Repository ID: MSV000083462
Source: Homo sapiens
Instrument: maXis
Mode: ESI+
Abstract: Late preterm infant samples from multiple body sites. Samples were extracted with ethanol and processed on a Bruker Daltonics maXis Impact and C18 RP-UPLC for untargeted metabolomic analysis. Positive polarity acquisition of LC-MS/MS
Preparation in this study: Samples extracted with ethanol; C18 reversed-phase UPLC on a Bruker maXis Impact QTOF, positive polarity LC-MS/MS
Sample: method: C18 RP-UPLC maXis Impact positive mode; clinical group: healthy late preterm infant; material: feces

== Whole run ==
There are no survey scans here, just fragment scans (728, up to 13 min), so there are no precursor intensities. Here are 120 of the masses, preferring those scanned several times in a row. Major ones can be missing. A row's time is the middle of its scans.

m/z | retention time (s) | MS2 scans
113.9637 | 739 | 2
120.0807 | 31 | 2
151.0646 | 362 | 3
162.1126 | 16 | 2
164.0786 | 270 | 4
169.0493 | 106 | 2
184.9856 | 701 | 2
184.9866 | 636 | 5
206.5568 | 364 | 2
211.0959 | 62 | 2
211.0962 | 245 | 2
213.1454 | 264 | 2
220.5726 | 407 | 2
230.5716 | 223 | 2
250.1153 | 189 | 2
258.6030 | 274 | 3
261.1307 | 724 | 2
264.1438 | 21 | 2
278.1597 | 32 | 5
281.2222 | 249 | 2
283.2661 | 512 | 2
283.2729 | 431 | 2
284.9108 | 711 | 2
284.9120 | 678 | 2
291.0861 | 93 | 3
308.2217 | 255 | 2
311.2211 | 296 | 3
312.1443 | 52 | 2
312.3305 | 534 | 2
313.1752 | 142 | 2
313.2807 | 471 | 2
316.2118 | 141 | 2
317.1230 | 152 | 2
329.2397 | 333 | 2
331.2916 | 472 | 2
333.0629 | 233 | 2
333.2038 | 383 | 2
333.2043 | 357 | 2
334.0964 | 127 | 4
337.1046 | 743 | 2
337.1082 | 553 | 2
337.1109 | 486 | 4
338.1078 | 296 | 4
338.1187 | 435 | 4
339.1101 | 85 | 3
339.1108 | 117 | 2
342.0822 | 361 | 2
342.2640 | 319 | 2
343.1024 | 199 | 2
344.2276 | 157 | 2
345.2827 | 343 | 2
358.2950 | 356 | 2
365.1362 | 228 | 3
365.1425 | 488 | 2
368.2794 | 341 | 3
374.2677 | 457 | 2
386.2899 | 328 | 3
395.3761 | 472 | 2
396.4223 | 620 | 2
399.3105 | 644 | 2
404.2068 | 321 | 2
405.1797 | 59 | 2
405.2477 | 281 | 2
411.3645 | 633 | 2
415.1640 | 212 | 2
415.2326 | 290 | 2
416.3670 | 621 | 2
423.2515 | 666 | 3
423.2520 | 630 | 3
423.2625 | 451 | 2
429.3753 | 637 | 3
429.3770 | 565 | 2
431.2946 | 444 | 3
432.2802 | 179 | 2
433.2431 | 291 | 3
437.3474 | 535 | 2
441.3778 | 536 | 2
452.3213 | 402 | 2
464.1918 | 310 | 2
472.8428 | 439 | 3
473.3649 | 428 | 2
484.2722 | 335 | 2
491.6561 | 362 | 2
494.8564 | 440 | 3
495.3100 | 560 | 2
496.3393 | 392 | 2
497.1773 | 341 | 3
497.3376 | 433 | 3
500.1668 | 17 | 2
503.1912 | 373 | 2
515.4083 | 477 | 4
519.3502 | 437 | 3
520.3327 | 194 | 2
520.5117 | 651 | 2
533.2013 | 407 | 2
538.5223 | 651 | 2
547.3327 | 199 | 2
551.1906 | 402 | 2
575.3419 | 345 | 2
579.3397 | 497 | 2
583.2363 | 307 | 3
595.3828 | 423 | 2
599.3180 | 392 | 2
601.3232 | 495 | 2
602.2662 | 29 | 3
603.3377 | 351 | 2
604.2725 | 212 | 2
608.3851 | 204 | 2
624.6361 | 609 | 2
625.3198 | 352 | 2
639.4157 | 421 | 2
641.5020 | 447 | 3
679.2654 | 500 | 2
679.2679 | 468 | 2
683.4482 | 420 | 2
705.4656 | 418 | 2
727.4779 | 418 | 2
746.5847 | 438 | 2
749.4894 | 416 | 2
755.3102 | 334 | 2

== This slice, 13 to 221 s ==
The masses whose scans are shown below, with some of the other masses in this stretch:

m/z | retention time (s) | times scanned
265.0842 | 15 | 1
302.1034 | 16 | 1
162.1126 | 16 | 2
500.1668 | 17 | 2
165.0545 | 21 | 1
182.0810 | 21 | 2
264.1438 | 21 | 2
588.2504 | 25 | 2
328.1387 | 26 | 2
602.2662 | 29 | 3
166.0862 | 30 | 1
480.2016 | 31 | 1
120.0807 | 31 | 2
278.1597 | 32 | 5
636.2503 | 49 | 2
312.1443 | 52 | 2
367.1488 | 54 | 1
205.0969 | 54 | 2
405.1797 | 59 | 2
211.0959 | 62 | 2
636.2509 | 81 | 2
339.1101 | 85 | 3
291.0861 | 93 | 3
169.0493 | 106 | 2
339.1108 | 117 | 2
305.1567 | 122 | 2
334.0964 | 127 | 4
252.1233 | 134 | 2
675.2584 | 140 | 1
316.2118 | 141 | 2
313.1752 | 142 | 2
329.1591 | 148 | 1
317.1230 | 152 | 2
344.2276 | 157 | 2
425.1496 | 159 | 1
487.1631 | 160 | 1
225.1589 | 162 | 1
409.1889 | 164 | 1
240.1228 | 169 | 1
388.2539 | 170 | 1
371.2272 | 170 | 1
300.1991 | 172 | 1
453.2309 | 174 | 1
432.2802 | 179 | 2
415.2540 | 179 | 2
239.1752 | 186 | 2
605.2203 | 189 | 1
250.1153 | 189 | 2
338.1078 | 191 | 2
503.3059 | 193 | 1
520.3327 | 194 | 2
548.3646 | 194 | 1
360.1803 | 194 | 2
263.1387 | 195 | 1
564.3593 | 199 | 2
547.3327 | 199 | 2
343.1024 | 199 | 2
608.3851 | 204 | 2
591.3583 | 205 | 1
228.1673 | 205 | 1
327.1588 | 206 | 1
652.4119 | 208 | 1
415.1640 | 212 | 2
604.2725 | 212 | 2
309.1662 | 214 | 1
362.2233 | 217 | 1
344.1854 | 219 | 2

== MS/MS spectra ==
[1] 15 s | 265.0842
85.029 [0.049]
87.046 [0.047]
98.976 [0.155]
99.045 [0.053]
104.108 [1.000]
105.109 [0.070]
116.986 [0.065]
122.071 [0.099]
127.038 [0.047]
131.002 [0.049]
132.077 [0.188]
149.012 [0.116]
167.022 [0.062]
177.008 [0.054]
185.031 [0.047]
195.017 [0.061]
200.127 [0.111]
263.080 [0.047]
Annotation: Fragments with one fitting formula: 122.071 C6H8N3+, 104.108 C5H14NO+. Possible markers: 104.108 (choline). No formula scored well. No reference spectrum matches.

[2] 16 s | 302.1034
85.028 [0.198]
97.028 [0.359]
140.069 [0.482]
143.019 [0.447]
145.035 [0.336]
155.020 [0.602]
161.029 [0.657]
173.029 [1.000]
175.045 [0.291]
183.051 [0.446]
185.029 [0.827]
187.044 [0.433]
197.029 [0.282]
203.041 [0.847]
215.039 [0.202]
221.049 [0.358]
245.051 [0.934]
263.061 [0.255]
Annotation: Fragments with one fitting formula: 97.028 C5H5O2+, 85.028 C4H5O2+. No formula scored well. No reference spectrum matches.

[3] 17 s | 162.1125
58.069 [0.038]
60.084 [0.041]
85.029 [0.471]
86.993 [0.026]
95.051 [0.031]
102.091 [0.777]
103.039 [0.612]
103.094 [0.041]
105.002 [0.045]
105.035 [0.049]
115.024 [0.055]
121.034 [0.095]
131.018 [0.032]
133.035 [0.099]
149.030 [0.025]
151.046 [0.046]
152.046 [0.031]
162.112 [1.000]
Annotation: The ion is C7H16NO3+. Estimated probability 1.00.

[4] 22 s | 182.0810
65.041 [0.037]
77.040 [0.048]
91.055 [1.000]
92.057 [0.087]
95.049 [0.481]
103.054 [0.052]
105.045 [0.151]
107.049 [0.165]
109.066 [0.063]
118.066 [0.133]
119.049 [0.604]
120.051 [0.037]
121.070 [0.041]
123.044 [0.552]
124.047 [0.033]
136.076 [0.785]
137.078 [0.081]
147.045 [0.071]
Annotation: [M+H]+, C9H11NO3, NC(Cc1ccc(O)cc1)C(=O)O, Tyrosine [level 2]

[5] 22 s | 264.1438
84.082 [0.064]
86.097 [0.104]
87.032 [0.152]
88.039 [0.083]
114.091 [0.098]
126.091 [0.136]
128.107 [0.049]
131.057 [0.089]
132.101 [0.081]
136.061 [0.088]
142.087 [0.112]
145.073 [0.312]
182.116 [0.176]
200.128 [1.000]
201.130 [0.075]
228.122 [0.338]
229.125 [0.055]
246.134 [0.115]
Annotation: Ion C11H22NO6+, likely [M+H]+ of C11H21NO6; structure open. Estimated probability 0.97.
Ranked candidates for C11H21NO6 [M+H]+: CC(C)C(NCC1(O)OC(C)C(O)C1O)C(=O)O (in silico), p=0.08; CC(C)C(NCC(=O)C(O)C(O)C(C)O)C(=O)O (in silico), p=0.07; none of these, p=0.85

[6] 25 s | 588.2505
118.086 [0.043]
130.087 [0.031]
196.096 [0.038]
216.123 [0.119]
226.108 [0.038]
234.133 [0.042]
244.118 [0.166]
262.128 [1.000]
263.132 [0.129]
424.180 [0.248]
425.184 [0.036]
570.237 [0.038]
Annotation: Ion C23H42NO16+, likely [M+H]+ of C23H41NO16; structure open. Estimated probability 0.96.

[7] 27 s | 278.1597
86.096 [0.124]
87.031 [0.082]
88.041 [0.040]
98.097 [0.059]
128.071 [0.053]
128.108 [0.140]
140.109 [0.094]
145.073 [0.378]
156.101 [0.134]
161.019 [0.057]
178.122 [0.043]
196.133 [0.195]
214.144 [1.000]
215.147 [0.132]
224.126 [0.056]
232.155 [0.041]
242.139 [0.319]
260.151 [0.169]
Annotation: Ion C12H24NO6+, likely [M+H]+ of C12H23NO6; structure open. Estimated probability 0.97.

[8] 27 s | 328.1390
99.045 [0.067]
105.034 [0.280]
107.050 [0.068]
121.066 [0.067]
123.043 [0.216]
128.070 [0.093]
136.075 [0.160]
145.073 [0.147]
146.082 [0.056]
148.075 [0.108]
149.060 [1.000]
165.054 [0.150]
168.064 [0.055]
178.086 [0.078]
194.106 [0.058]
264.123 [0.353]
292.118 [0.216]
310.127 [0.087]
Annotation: Ion C15H22NO7+, likely [M+H]+ of C15H21NO7; structure open. Estimated probability 0.77.

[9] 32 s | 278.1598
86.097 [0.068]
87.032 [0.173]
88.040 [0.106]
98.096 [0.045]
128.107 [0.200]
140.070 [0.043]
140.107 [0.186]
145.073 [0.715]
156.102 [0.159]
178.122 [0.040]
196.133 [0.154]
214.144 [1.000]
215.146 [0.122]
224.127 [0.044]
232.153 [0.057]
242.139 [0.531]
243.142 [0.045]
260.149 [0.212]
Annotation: Ion C12H24NO6+, likely [M+H]+ of C12H23NO6; structure open. Estimated probability 0.98.

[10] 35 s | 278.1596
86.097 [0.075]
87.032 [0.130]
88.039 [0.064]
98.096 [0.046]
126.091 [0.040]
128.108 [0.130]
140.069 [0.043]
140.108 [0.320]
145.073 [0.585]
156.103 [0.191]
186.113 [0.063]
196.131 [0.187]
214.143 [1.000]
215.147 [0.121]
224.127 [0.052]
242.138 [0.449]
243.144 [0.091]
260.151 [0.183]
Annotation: Ion C12H24NO6+, likely [M+H]+ of C12H23NO6; structure open. Estimated probability 0.98.

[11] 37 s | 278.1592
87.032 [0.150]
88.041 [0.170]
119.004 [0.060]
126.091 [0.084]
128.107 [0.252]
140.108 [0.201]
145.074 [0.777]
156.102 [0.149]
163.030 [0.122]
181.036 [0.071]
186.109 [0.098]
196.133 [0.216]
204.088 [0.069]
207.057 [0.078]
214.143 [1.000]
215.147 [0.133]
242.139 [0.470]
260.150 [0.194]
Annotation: Ion C12H24NO6+, likely [M+H]+ of C12H23NO6; structure open. Estimated probability 0.97.

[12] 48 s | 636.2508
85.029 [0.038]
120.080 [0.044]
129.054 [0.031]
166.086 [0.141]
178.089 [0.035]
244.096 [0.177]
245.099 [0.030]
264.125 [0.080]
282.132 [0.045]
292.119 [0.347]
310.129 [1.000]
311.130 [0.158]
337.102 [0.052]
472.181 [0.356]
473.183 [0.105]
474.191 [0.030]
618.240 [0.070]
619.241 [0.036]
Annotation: Ion C27H42NO16+, likely [M+H]+ of C27H41NO16; structure open. Estimated probability 0.99.

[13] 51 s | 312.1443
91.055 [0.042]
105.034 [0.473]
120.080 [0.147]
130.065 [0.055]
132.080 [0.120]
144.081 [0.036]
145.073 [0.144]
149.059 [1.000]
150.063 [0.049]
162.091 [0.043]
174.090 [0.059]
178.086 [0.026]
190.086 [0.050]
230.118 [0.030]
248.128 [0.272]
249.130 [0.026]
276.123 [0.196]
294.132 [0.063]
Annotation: Ion C15H22NO6+, likely [M+H]+ of C15H21NO6; structure open. Estimated probability 0.90.

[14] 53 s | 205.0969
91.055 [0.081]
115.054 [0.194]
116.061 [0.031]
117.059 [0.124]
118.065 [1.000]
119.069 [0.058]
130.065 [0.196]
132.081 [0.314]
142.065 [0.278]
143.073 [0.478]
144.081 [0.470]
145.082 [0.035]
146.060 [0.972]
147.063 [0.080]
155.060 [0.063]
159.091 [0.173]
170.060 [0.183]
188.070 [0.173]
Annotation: [M+H]+ of Tryptophan (C11H12N2O2); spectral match. NC(Cc1c[nH]c2ccccc12)C(=O)O

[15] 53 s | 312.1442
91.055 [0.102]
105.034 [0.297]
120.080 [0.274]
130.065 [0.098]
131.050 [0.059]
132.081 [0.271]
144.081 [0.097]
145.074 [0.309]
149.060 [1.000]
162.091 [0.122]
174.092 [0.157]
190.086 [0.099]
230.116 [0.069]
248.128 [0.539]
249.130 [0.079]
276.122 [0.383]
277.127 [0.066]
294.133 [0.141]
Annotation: Ion C15H22NO6+, likely [M+H]+ of C15H21NO6; structure open. Estimated probability 0.89.

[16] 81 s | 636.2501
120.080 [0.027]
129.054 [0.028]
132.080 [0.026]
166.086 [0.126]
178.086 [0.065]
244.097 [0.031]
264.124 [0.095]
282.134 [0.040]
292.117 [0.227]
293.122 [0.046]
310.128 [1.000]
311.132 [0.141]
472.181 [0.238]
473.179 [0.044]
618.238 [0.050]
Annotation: Ion C27H42NO16+, likely [M+H]+ of C27H41NO16; structure open. Estimated probability 0.99.

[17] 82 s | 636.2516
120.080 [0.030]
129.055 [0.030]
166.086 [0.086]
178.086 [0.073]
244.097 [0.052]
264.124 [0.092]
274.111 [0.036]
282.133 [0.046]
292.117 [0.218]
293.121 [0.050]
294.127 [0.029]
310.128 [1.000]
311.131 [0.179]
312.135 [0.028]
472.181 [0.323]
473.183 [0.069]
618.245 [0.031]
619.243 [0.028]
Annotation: Ion C27H42NO16+, likely [M+H]+ of C27H41NO16; structure open. Estimated probability 0.98.

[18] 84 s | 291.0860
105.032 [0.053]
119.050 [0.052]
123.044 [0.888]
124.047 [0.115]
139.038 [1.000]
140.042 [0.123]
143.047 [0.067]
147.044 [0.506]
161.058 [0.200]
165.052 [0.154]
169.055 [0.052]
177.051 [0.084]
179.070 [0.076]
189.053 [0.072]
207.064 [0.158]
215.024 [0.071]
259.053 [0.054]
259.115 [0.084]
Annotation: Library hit: epicatechin; C15H14O6; [M+H]+; Oc1cc(O)c2c(c1)OC(c1ccc(O)c(O)c1)C(O)C2. Ambiguous: 3`,4,4`,5,7-Pentahydroxyflavan (Oc1cc(O)c2c(c1)OC(c1ccc(O)c(O)c1)CC2O) fits too.

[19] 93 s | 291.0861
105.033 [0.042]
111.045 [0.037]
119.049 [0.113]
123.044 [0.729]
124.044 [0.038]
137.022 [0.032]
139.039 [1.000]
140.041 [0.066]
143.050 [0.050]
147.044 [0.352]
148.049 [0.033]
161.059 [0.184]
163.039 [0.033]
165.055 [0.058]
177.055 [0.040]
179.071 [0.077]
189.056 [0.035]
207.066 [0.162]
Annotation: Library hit: epicatechin; C15H14O6; [M+H]+; Oc1cc(O)c2c(c1)OC(c1ccc(O)c(O)c1)C(O)C2. The spectrum does not separate it from 3`,4,4`,5,7-Pentahydroxyflavan (Oc1cc(O)c2c(c1)OC(c1ccc(O)c(O)c1)CC2O).

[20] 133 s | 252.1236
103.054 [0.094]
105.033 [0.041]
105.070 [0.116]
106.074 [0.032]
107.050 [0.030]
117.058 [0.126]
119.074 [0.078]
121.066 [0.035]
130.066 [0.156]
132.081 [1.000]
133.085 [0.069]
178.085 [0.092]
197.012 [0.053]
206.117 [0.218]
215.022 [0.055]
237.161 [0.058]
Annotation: Ion C13H18NO4+, likely [M+H]+ of C13H17NO4; structure open. Estimated probability 0.98.
Ranked candidates for C13H17NO4 [M+H]+: 2-[(2-ethoxy-2-oxoethyl)amino]-3-phenylpropanoic acid, CCOC(=O)CNC(Cc1ccccc1)C(=O)O, p=0.21; none of these, p=0.79

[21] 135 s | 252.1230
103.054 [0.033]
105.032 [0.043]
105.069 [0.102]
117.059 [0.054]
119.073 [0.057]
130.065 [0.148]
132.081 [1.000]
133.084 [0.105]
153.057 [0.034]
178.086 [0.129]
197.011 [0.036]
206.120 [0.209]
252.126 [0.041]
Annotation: Ion C13H18NO4+, likely [M+H]+ of C13H17NO4; structure open. Estimated probability 0.99.
Ranked candidates for C13H17NO4 [M+H]+: 2-[(2-ethoxy-2-oxoethyl)amino]-3-phenylpropanoic acid, CCOC(=O)CNC(Cc1ccccc1)C(=O)O, p=0.21; none of these, p=0.79

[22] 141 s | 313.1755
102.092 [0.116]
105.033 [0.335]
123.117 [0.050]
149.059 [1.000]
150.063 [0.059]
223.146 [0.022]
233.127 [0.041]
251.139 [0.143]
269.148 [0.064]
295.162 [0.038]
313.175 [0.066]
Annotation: Ion C15H25N2O5+; neutral C15H24N2O5, RDBE 5; structure open.

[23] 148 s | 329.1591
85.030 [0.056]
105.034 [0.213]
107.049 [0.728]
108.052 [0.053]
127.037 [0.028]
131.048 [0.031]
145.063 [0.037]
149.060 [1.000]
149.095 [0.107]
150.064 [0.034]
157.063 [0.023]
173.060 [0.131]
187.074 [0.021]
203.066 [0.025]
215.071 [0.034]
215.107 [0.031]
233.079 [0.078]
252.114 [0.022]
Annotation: Ion C16H25O7+, likely [M+H]+ of C16H24O7; structure open. Estimated probability 0.93.
Ranked candidates for C16H24O7 [M+H]+: Rhododendrin, CC(CCc1ccc(O)cc1)OC1OC(CO)C(O)C(O)C1O, p=0.47; CC(O)CCc1ccc(OC2OC(CO)C(O)C(O)C2O)cc1, p=0.08; none of these, p=0.45

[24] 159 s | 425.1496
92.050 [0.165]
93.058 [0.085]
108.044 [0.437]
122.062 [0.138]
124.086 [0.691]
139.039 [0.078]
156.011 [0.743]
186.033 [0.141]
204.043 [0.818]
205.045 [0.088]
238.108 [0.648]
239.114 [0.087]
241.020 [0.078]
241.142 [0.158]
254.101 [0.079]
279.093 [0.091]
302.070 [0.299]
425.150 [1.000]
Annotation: Ion C18H25N4O6S+, likely [M+H]+ of C18H24N4O6S; structure open. Estimated probability 0.90.
Ranked candidates for C18H24N4O6S [M+H]+: Cc1cc(C)nc(NS(=O)(=O)c2ccc(NC3OC(C)C(O)C(O)C3O)cc2)n1 (in silico), p=0.22; none of these, p=0.78

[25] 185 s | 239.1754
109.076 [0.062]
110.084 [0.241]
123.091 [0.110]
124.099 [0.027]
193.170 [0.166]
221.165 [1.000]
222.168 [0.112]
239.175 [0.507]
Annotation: Ion C13H23N2O2+, likely [M+H]+ of C13H22N2O2; structure open. Estimated probability 0.97.

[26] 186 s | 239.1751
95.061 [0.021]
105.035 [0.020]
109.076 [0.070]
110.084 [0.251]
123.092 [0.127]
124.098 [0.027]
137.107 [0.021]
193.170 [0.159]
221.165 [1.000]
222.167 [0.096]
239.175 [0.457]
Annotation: Ion C13H23N2O2+, likely [M+H]+ of C13H22N2O2; structure open. Estimated probability 0.97.

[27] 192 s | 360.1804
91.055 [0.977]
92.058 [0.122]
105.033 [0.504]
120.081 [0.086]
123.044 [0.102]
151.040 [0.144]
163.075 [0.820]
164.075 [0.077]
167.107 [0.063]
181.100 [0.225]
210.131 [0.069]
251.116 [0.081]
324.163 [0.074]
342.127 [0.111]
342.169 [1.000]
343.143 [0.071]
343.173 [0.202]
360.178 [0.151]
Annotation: Ion C20H26NO5+, likely [M+H]+ of C20H25NO5; structure open. Estimated probability 0.98. Likely class: Benzene and substituted derivatives.
Ranked candidates for C20H25NO5 [M+H]+: 2-[(dibenzylamino)methyl]oxane-2,3,4,5-tetrol, OC1COC(O)(CN(Cc2ccccc2)Cc2ccccc2)C(O)C1O, p=0.24; 1-(dibenzylamino)-3,4,5,6-tetrahydroxyhexan-2-one, O=C(CN(Cc1ccccc1)Cc1ccccc1)C(O)C(O)C(O)CO, p=0.09; CC1C(=O)OC2OC3(C)CCC4N(Cc5ccccc5)CCC1C24OO3, p=0.06; 3-(dibenzylamino)-6-(hydroxymethyl)oxane-2,4,5-triol, OCC1OC(O)C(N(Cc2ccccc2)Cc2ccccc2)C(O)C1O, p=0.05; none of these, p=0.56

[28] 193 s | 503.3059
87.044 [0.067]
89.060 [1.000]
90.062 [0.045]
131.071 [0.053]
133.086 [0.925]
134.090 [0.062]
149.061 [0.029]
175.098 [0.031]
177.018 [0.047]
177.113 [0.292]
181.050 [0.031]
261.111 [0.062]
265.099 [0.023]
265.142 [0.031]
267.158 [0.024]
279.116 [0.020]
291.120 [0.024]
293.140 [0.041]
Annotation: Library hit: undecaethylene glycol; C22H46O12; [M+H]+; C(COCCOCCOCCO)OCCOCCOCCOCCOCCOCCOCCO.

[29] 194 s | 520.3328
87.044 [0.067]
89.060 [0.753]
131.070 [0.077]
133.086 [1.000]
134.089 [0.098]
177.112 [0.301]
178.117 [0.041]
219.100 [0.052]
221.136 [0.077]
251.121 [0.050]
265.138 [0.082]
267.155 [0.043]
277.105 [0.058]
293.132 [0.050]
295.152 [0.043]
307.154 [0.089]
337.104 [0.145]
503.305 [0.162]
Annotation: Elutes with scan 28, and together they fit one molecule, C22H46O12, as [M+H]+ there and [M+NH4]+ here. Best structure, with high confidence: undecaethylene glycol, OCCOCCOCCOCCOCCOCCOCCOCCOCCOCCOCCO (C22H46O12, [M+NH4]+). Estimated probability 0.93.
Ranked candidates for C22H46O12 [M+NH4]+: undecaethylene glycol, OCCOCCOCCOCCOCCOCCOCCOCCOCCOCCOCCO, p=0.93; none of these, p=0.07

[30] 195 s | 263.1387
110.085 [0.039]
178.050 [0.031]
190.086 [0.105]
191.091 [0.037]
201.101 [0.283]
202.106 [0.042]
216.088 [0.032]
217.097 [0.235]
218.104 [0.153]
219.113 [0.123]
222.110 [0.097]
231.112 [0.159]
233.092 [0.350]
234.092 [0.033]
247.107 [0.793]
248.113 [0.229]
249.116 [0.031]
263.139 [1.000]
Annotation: Ion C14H19N2O3+, likely [M+H]+ of C14H18N2O3; structure open. Estimated probability 0.94.

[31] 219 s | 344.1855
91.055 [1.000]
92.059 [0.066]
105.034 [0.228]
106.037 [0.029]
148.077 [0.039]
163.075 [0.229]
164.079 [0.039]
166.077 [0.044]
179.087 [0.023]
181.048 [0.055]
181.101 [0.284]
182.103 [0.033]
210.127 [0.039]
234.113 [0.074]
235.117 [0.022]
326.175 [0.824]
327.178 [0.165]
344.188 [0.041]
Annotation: The ion is C20H26NO4+. Estimated probability 1.00.

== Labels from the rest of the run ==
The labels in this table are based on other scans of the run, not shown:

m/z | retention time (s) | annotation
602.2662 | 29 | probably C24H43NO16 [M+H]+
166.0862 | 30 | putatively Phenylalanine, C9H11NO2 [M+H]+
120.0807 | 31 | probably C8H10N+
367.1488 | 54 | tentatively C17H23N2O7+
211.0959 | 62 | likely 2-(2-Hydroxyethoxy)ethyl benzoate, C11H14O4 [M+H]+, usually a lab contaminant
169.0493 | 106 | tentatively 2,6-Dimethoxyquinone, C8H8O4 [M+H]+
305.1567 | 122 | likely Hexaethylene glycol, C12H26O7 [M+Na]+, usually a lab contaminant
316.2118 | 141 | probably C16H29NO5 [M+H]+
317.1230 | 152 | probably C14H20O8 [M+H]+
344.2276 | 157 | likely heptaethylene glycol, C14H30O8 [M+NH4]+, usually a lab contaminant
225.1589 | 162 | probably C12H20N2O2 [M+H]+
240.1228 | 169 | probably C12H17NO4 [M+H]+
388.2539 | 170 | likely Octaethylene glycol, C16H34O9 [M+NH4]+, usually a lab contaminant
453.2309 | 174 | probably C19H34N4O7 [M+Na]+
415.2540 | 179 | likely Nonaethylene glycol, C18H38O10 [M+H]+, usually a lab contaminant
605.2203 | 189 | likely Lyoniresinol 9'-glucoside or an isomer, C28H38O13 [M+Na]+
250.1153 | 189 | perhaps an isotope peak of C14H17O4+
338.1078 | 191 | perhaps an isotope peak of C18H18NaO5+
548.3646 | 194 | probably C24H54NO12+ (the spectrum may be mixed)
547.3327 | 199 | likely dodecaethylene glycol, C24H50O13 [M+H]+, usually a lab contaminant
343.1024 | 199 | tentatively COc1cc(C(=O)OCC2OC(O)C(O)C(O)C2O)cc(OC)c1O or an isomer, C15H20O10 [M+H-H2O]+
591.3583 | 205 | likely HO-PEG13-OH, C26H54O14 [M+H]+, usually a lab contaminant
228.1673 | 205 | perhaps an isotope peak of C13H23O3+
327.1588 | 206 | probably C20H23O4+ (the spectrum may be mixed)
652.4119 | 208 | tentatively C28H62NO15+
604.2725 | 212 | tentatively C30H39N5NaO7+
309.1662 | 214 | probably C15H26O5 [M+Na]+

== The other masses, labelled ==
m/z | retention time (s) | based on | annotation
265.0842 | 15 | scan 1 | unknown
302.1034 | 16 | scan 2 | unknown
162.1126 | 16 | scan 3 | C7H16NO3+
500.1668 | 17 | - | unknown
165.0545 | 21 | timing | probably [M+H-NH3]+ of the molecule that gives 182.0810 (putatively Tyrosine)
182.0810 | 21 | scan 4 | putatively Tyrosine, C9H11NO3 [M+H]+
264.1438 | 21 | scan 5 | probably C11H21NO6 [M+H]+
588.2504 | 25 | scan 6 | probably C23H41NO16 [M+H]+
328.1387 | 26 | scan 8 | probably C15H21NO7 [M+H]+
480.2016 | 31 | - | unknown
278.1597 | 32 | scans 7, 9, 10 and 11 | probably C12H23NO6 [M+H]+
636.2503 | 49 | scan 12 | probably C27H41NO16 [M+H]+
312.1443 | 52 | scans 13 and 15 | probably C15H21NO6 [M+H]+
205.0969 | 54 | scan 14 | putatively Tryptophan, C11H12N2O2 [M+H]+
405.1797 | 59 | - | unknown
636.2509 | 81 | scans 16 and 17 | probably C27H41NO16 [M+H]+
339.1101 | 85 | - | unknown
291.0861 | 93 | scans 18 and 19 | putatively epicatechin or an isomer, C15H14O6 [M+H]+
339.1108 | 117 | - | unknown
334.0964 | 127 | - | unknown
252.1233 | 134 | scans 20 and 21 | probably C13H17NO4 [M+H]+
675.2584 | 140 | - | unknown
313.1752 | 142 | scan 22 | C15H25N2O5+
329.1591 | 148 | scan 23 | probably C16H24O7 [M+H]+
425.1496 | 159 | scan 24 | probably C18H24N4O6S [M+H]+
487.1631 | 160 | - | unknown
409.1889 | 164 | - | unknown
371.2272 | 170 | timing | probably [M+H]+ of the molecule that gives 388.2539 (likely Octaethylene glycol), usually a lab contaminant
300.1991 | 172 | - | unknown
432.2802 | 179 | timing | probably [M+NH4]+ of the molecule that gives 415.2540 (likely Nonaethylene glycol), usually a lab contaminant
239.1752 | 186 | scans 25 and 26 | probably C13H22N2O2 [M+H]+
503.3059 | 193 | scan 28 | putatively undecaethylene glycol, C22H46O12 [M+H]+, usually a lab contaminant
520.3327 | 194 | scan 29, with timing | probably [M+NH4]+ of the molecule that gives 503.3059 (putatively undecaethylene glycol), usually a lab contaminant
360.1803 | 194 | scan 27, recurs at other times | probably C20H25NO5 [M+H]+ (perhaps background, or a peak's tail)
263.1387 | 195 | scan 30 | probably C14H18N2O3 [M+H]+
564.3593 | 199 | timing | probably [M+NH4]+ of the molecule that gives 547.3327 (likely dodecaethylene glycol), usually a lab contaminant
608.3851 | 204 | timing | probably [M+NH4]+ of the molecule that gives 591.3583 (likely HO-PEG13-OH), usually a lab contaminant
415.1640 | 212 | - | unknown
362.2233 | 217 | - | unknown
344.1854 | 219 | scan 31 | C20H26NO4+

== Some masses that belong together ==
- At 21 s, 2 masses probably come from one molecule, putatively Tyrosine (C9H11NO3): 182.0810 [M+H]+ and 165.0545 [M+H-NH3]+.
- At 170 s, 2 masses probably come from one molecule, likely Octaethylene glycol (C16H34O9), usually a lab contaminant: 388.2539 [M+NH4]+ and 371.2272 [M+H]+.
- At 179 s, 2 masses probably come from one molecule, likely Nonaethylene glycol (C18H38O10), usually a lab contaminant: 415.2540 [M+H]+ and 432.2802 [M+NH4]+.
- At 193 s, 2 masses probably come from one molecule, putatively undecaethylene glycol (C22H46O12), usually a lab contaminant: 503.3059 [M+H]+ and 520.3327 [M+NH4]+.
- At 199 s, 2 masses probably come from one molecule, likely dodecaethylene glycol (C24H50O13), usually a lab contaminant: 547.3327 [M+H]+ and 564.3593 [M+NH4]+.
- At 205 s, 2 masses probably come from one molecule, likely HO-PEG13-OH (C26H54O14), usually a lab contaminant: 591.3583 [M+H]+ and 608.3851 [M+NH4]+.